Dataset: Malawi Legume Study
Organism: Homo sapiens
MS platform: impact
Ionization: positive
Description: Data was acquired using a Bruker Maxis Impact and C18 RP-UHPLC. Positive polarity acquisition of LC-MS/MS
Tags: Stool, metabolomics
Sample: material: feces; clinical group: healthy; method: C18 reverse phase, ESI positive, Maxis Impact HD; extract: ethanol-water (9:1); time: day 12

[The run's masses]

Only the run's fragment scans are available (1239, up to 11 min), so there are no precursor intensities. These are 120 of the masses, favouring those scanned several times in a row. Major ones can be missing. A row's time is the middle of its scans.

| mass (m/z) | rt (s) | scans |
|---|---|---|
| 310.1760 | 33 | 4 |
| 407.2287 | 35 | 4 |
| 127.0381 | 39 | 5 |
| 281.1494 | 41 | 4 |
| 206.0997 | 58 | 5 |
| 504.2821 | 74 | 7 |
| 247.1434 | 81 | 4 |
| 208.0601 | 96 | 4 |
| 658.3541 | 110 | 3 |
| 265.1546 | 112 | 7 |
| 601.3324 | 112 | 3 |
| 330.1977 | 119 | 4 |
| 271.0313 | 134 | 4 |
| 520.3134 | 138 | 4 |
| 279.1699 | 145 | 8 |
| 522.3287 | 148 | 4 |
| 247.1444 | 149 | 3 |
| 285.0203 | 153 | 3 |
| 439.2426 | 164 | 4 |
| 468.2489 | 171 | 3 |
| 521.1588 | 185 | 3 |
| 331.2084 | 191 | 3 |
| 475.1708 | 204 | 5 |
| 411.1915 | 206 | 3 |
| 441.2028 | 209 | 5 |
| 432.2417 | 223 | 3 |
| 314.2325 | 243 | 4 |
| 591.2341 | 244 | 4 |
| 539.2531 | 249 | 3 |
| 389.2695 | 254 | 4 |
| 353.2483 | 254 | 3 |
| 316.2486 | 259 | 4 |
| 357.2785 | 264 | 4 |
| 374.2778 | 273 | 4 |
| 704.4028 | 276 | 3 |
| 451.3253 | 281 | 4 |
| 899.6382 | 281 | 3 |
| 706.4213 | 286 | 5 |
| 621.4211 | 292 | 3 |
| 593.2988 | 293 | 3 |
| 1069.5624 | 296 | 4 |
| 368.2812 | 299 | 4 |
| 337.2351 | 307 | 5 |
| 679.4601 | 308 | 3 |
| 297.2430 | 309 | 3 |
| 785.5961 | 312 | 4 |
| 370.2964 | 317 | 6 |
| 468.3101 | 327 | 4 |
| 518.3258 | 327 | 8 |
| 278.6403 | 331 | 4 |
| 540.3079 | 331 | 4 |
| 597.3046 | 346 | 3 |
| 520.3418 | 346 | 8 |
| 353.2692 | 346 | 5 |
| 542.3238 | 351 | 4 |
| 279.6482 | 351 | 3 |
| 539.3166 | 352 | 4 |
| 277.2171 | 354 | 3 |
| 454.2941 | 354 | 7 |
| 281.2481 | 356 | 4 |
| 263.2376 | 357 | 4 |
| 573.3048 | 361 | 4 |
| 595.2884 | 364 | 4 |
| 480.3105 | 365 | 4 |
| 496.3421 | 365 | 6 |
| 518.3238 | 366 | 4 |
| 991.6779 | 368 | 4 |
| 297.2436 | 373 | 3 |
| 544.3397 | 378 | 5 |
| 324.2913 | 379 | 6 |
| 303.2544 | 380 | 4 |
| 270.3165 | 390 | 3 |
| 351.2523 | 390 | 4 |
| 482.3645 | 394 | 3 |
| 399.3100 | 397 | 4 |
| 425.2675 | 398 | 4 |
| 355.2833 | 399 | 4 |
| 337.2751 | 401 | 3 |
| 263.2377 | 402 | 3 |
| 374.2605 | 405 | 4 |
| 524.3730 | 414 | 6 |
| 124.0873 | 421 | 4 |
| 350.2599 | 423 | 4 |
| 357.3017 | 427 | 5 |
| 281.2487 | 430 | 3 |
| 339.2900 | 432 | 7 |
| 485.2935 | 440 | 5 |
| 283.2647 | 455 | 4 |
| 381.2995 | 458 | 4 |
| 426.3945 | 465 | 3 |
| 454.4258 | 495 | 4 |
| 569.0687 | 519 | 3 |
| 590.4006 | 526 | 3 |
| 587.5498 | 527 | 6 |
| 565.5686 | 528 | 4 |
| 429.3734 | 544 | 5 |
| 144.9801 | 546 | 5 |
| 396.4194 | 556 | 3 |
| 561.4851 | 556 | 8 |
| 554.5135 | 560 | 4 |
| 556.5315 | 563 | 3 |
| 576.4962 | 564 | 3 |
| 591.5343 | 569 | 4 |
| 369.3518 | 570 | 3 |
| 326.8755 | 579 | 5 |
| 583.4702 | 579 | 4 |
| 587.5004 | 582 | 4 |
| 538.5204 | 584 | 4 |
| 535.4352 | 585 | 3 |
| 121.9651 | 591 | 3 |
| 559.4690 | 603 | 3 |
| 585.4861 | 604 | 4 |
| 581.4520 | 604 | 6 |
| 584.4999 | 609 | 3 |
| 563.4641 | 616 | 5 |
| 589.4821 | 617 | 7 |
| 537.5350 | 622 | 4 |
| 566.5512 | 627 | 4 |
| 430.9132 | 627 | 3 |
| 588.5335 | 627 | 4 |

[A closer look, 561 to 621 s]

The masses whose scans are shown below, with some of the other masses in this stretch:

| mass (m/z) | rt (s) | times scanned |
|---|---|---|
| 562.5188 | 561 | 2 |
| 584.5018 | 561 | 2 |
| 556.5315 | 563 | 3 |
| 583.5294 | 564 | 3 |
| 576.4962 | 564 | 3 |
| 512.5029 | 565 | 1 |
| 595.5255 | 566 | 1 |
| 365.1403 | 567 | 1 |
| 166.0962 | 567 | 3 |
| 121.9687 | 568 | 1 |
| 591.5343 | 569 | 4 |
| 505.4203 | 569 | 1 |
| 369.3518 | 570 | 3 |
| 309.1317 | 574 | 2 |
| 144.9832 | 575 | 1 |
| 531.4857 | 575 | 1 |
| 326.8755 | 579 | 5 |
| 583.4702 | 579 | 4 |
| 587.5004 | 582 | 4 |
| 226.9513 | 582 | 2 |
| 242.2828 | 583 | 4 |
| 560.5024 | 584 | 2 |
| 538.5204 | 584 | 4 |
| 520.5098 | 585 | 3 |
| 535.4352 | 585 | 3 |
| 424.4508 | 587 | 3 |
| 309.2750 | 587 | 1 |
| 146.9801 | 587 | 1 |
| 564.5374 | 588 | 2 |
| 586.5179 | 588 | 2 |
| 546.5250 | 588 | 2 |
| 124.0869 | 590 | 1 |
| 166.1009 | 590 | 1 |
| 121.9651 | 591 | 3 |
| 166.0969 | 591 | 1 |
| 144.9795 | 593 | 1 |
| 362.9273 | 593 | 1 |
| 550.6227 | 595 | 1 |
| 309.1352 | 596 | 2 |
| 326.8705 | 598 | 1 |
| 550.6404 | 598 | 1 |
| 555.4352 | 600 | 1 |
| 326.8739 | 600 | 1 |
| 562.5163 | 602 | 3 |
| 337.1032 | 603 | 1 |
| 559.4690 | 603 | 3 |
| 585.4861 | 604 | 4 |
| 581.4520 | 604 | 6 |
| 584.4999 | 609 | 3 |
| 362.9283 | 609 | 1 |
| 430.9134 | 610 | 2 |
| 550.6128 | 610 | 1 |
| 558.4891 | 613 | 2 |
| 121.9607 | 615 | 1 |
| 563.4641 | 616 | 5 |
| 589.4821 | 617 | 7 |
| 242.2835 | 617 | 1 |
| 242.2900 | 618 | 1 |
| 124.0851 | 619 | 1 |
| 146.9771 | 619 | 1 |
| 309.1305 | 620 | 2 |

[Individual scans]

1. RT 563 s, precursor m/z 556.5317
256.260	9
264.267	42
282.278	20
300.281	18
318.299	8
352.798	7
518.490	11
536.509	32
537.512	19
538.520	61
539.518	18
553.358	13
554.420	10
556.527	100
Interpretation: Tentatively the lipid Cer 34:0;O3 (C34H69NO4, [M+H]+). (p = 0.62).
Peak assignments: 556.527 precursor; 538.520 C34H68NO3+ (H2O lost); 318.299 C18H40NO3+; 282.278 C18H36NO+; 264.267 C18H34N+

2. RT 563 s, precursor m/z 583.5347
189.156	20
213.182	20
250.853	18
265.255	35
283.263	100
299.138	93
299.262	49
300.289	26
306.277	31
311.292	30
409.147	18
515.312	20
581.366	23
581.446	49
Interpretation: Composition C36H71O5+; not identified further. This scan alone may not settle the call. Some main peaks are unassigned, so the spectrum may be mixed.

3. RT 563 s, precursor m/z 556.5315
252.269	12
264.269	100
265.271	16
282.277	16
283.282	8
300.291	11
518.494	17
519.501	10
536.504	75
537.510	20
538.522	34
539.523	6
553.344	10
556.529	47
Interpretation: Likely the lipid Cer 34:0;O3 (C34H69NO4, [M+H]+).

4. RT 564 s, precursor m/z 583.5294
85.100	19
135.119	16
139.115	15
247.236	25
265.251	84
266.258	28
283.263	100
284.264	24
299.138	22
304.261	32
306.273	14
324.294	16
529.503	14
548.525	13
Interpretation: Ion formula probably C36H71O5+. (p = 0.84).
Peak assignments: 283.263 C18H35O2+; 265.251 C18H33O+; 85.100 C6H13+

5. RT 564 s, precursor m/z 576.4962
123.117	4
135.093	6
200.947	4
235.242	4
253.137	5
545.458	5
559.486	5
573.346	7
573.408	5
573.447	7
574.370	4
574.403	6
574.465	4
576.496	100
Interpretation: Composition C34H67NNaO4+; not identified further. This ion alone may not settle the call.

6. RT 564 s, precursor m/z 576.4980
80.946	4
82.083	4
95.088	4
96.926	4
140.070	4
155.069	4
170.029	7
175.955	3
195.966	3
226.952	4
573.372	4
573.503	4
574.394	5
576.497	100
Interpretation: Composition C34H67NNaO4+; not identified further. This ion alone may not settle the call.

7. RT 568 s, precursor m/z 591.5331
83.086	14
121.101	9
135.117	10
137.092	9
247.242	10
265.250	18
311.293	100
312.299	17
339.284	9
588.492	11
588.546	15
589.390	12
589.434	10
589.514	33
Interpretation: Ion formula probably C38H71O4+. (p = 0.56).
Candidates for C38H70O4 [M+H]+, with the chance of each: Polyoxyethylene dioleate, CCCCCCCCC=CCCCCCCCC(=O)OCCOC(=O)CCCCCCCC=CCCCCCCCC (0.21); 9-[(15Z,18Z)-tetracosa-15,18-dienoyl]oxytetradecanoic acid, CCCCCC=CCC=CCCCCCCCCCCCCCC(=O)OC(CCCCC)CCCCCCCC(=O)O (0.04); not listed (0.75)
Peak assignments: 311.293 C20H39O2+; 265.250 C18H33O+; 247.242 C18H31+; 135.117 C10H15+; 121.101 C9H13+; 83.086 C6H11+

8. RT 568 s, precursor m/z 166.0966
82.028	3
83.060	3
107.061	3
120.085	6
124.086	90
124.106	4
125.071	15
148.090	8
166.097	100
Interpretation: Likely formula C8H11N3O ([M+H]+, ion C8H12N3O+). (p = 0.84).
Peak assignments: 166.097 precursor; 125.071 C6H9N2O+ (C2H3N lost); 124.086 C6H10N3+ (C2H2O lost)

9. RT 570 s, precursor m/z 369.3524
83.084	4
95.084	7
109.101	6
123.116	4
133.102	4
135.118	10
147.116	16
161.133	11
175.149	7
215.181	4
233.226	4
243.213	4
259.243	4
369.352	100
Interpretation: [M+H-2H2O]+ of C27H48O2; a weak lead is 5-beta-cholestan-3-beta,6-beta-diol, CC(C)CCCC(C)C1CCC2C3CC(O)C4CC(O)CCC4(C)C3CCC12C or something close to it. (p = 0.67).
Peak assignments: 369.352 precursor; 259.243 C19H31+; 233.226 C17H29+; 175.149 C13H19+; 161.133 C12H17+; 147.116 C11H15+; 133.102 C10H13+; 123.116 C9H15+; 109.101 C8H13+; 95.084 C7H11+

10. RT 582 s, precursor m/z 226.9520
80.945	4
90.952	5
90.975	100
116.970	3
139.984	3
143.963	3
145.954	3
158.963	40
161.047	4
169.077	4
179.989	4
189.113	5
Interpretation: Likely salt cluster ion. (p = 0.97)

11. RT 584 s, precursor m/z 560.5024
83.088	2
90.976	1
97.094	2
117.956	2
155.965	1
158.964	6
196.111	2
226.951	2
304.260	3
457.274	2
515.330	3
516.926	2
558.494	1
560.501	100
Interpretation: Ion formula probably C36H66NO3+. This scan alone may not settle the call.

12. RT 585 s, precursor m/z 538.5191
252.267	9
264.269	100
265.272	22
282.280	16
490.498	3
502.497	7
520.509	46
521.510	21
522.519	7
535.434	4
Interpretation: Level 3: Cer 18:1;O2/16:0 | C34H67NO3 | [M+H]+. Double-bond positions are not determined.
Peak assignments: 520.509 C34H66NO2+ (H2O lost); 502.497 C34H64NO+ (2 H2O lost); 282.280 C18H36NO+; 264.269 C18H34N+; 252.267 C17H34N+

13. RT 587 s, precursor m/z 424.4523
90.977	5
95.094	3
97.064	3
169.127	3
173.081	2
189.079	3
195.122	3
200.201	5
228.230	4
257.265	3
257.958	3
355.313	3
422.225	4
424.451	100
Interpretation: Ion formula probably C28H58NO+.

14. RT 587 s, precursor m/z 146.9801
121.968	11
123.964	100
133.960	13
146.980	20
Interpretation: Likely inorganic or metal-containing ion. (p = 0.80)

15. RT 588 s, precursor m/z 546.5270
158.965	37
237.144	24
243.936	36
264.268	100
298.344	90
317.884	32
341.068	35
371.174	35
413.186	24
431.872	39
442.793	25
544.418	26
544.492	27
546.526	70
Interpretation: Ion formula probably C36H68NO2+. Some main peaks are unassigned, so the spectrum may be mixed.

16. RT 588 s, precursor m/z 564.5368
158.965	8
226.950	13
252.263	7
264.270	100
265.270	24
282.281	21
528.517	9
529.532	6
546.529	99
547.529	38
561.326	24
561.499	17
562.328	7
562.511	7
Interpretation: Cer 18:1;O2/18:1, C36H69NO3, [M+H]+; ceramide by its class-specific fragments.

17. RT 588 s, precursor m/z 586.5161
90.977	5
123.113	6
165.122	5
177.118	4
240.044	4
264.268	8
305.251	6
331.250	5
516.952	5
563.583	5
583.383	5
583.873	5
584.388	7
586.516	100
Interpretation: Comes out with scan 16, and the two masses fit one molecule, C36H69NO3, as [M+H]+ there and [M+Na]+ here. So this ion is probably C36H69NNaO3+.

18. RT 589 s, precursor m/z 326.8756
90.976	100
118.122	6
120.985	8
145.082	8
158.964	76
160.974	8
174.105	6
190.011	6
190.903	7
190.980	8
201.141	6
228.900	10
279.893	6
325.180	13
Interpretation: Reads as salt cluster ion (C2H4O4Cl2F3Na3K+). This scan alone may not settle the call. (p = 0.93)

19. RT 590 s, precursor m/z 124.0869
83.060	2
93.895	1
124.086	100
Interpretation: Composition C6H10N3+; not identified further. This scan alone may not settle the call. (p = 0.97).
Peak assignments: 124.086 precursor; 83.060 C4H7N2+ (C2H3N lost)

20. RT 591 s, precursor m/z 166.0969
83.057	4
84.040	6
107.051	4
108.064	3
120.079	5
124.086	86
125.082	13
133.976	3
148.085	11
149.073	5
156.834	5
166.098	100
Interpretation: Likely formula C8H11N3O ([M+H]+, ion C8H12N3O+). (p = 0.86).
Candidates for C8H11N3O [M+H]+, with the chance of each: N-(2,5-dimethylpyrimidin-4-yl)acetamide, CC(=O)Nc1nc(C)ncc1C (in silico) (0.09); CC(=O)Nc1cnc(C)nc1C (in silico) (0.04); CC(=O)Nc1nc(C)cnc1C (in silico) (0.04); not listed (0.83)
Peak assignments: 166.098 precursor; 148.085 C8H10N3+ (H2O lost); 124.086 C6H10N3+ (C2H2O lost)

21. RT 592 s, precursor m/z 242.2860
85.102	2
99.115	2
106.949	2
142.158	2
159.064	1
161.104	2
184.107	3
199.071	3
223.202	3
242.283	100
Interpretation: Ion formula probably C16H36N+.

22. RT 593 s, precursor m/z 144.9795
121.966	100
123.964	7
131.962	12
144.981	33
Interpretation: Likely inorganic or metal-containing ion. (p = 0.80)

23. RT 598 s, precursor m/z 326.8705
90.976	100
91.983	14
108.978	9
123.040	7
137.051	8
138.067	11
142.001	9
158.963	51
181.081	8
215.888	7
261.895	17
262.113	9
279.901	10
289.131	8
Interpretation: Likely inorganic or metal-containing ion. This scan alone may not settle the call. (p = 0.67)

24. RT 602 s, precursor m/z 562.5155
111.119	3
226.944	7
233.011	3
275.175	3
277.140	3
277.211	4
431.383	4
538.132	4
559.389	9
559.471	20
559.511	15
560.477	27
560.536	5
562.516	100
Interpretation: Ion formula probably C36H68NO3+. This scan alone may not settle the call.

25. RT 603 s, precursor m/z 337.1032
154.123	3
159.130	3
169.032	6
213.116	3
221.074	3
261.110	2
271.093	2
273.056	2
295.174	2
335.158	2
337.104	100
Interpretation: Ion formula probably C18H18NaO5+. This scan alone may not settle the call.

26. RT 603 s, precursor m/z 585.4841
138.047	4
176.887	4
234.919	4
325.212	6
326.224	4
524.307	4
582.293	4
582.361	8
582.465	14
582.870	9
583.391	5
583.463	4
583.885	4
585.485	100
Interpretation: Ion formula probably C36H66NaO4+. This scan alone may not settle the call.

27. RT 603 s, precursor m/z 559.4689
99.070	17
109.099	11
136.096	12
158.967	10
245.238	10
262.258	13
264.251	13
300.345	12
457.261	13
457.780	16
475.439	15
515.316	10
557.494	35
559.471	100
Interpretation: Ion formula probably C36H63O4+. This scan alone may not settle the call.

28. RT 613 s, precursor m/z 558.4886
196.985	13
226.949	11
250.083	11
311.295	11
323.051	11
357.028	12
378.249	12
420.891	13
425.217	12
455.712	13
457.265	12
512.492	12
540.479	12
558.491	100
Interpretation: Ion formula probably C36H64NO3+. This scan alone may not settle the call.

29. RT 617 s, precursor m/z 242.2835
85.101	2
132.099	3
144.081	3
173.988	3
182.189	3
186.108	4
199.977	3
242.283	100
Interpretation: Ion formula probably C16H36N+.

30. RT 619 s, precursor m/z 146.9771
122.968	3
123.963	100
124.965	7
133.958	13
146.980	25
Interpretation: Likely inorganic or metal-containing ion. (p = 0.80)

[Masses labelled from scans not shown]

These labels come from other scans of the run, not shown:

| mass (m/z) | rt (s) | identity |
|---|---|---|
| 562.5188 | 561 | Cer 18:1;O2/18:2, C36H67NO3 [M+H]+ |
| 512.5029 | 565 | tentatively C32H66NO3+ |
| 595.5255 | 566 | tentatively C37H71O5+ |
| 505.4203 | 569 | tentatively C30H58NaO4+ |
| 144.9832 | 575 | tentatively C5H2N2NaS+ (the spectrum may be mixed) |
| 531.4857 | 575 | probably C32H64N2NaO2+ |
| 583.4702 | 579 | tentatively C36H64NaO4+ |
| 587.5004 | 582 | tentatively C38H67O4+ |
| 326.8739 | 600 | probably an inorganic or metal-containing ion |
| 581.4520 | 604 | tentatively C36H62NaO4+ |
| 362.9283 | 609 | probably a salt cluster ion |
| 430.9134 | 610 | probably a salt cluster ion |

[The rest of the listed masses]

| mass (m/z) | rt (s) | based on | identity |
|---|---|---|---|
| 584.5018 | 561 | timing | probably [M+Na]+ of the molecule that gives 562.5188 (Cer 18:1;O2/18:2) |
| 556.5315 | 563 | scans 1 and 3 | likely Cer 34:0;O3, C34H69NO4 [M+H]+ |
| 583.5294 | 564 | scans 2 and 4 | probably C36H71O5+ (the spectrum may be mixed) |
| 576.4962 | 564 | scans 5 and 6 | probably C34H67NNaO4+ |
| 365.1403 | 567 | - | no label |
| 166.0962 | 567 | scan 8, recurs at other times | probably C8H11N3O [M+H]+ (perhaps background, or a peak's tail) |
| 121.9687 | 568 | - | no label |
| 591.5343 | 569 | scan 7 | tentatively C38H71O4+ |
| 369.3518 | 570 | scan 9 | tentatively 5-beta-cholestan-3-beta,6-beta-diol or an isomer, C27H48O2 [M+H-2H2O]+ |
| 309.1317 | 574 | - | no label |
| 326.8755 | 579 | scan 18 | probably a salt cluster ion |
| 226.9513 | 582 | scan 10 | probably a salt cluster ion |
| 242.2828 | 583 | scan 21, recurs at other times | tentatively C16H36N+ (perhaps background, or a peak's tail) |
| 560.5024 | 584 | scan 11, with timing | tentatively C36H66NO3+, though it may just be [M+Na]+ of the molecule that gives 538.5204 (Cer 18:1;O2/16:0) |
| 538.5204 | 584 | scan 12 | Cer 18:1;O2/16:0, C34H67NO3 [M+H]+ |
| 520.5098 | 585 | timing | probably [M+H-H2O]+ of the molecule that gives 538.5204 (Cer 18:1;O2/16:0) |
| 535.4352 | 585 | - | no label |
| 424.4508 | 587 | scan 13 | tentatively C28H58NO+ |
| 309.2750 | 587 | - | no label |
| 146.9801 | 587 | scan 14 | probably an inorganic or metal-containing ion |
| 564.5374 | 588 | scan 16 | Cer 18:1;O2/18:1, C36H69NO3 [M+H]+ |
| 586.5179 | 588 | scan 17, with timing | probably [M+Na]+ of the molecule that gives 564.5374 (Cer 18:1;O2/18:1) |
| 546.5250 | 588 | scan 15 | tentatively C36H68NO2+ (the spectrum may be mixed) |
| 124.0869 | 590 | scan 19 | probably C6H10N3+ |
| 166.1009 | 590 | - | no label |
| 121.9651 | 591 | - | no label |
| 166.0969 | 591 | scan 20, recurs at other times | probably C8H11N3O [M+H]+ (perhaps background, or a peak's tail) |
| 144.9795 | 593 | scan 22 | probably an inorganic or metal-containing ion |
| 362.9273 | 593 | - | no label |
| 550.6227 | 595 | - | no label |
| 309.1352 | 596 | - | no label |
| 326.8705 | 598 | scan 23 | probably an inorganic or metal-containing ion |
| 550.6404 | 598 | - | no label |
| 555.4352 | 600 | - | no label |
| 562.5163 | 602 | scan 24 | tentatively C36H68NO3+ |
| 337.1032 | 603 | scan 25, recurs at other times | tentatively C18H18NaO5+ (perhaps background, or a peak's tail) |
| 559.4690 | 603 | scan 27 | tentatively C36H63O4+ |
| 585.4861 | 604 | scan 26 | tentatively C36H66NaO4+ |
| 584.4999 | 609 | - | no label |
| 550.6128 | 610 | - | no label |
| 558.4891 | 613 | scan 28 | tentatively C36H64NO3+ |
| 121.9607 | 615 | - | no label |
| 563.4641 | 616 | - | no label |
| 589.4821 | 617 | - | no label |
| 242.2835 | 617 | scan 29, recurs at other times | tentatively C16H36N+ (perhaps background, or a peak's tail) |
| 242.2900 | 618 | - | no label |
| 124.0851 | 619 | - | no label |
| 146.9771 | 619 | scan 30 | probably an inorganic or metal-containing ion |
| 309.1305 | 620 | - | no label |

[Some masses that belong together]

- At 561 s, 2 masses probably come from one molecule, Cer 18:1;O2/18:2 (C36H67NO3): 562.5188 [M+H]+ and 584.5018 [M+Na]+.
- At 584 s, 2 masses probably come from one molecule, Cer 18:1;O2/16:0 (C34H67NO3): 538.5204 [M+H]+ and 520.5098 [M+H-H2O]+.
- At 588 s, 2 masses probably come from one molecule, Cer 18:1;O2/18:1 (C36H69NO3): 564.5374 [M+H]+ and 586.5179 [M+Na]+.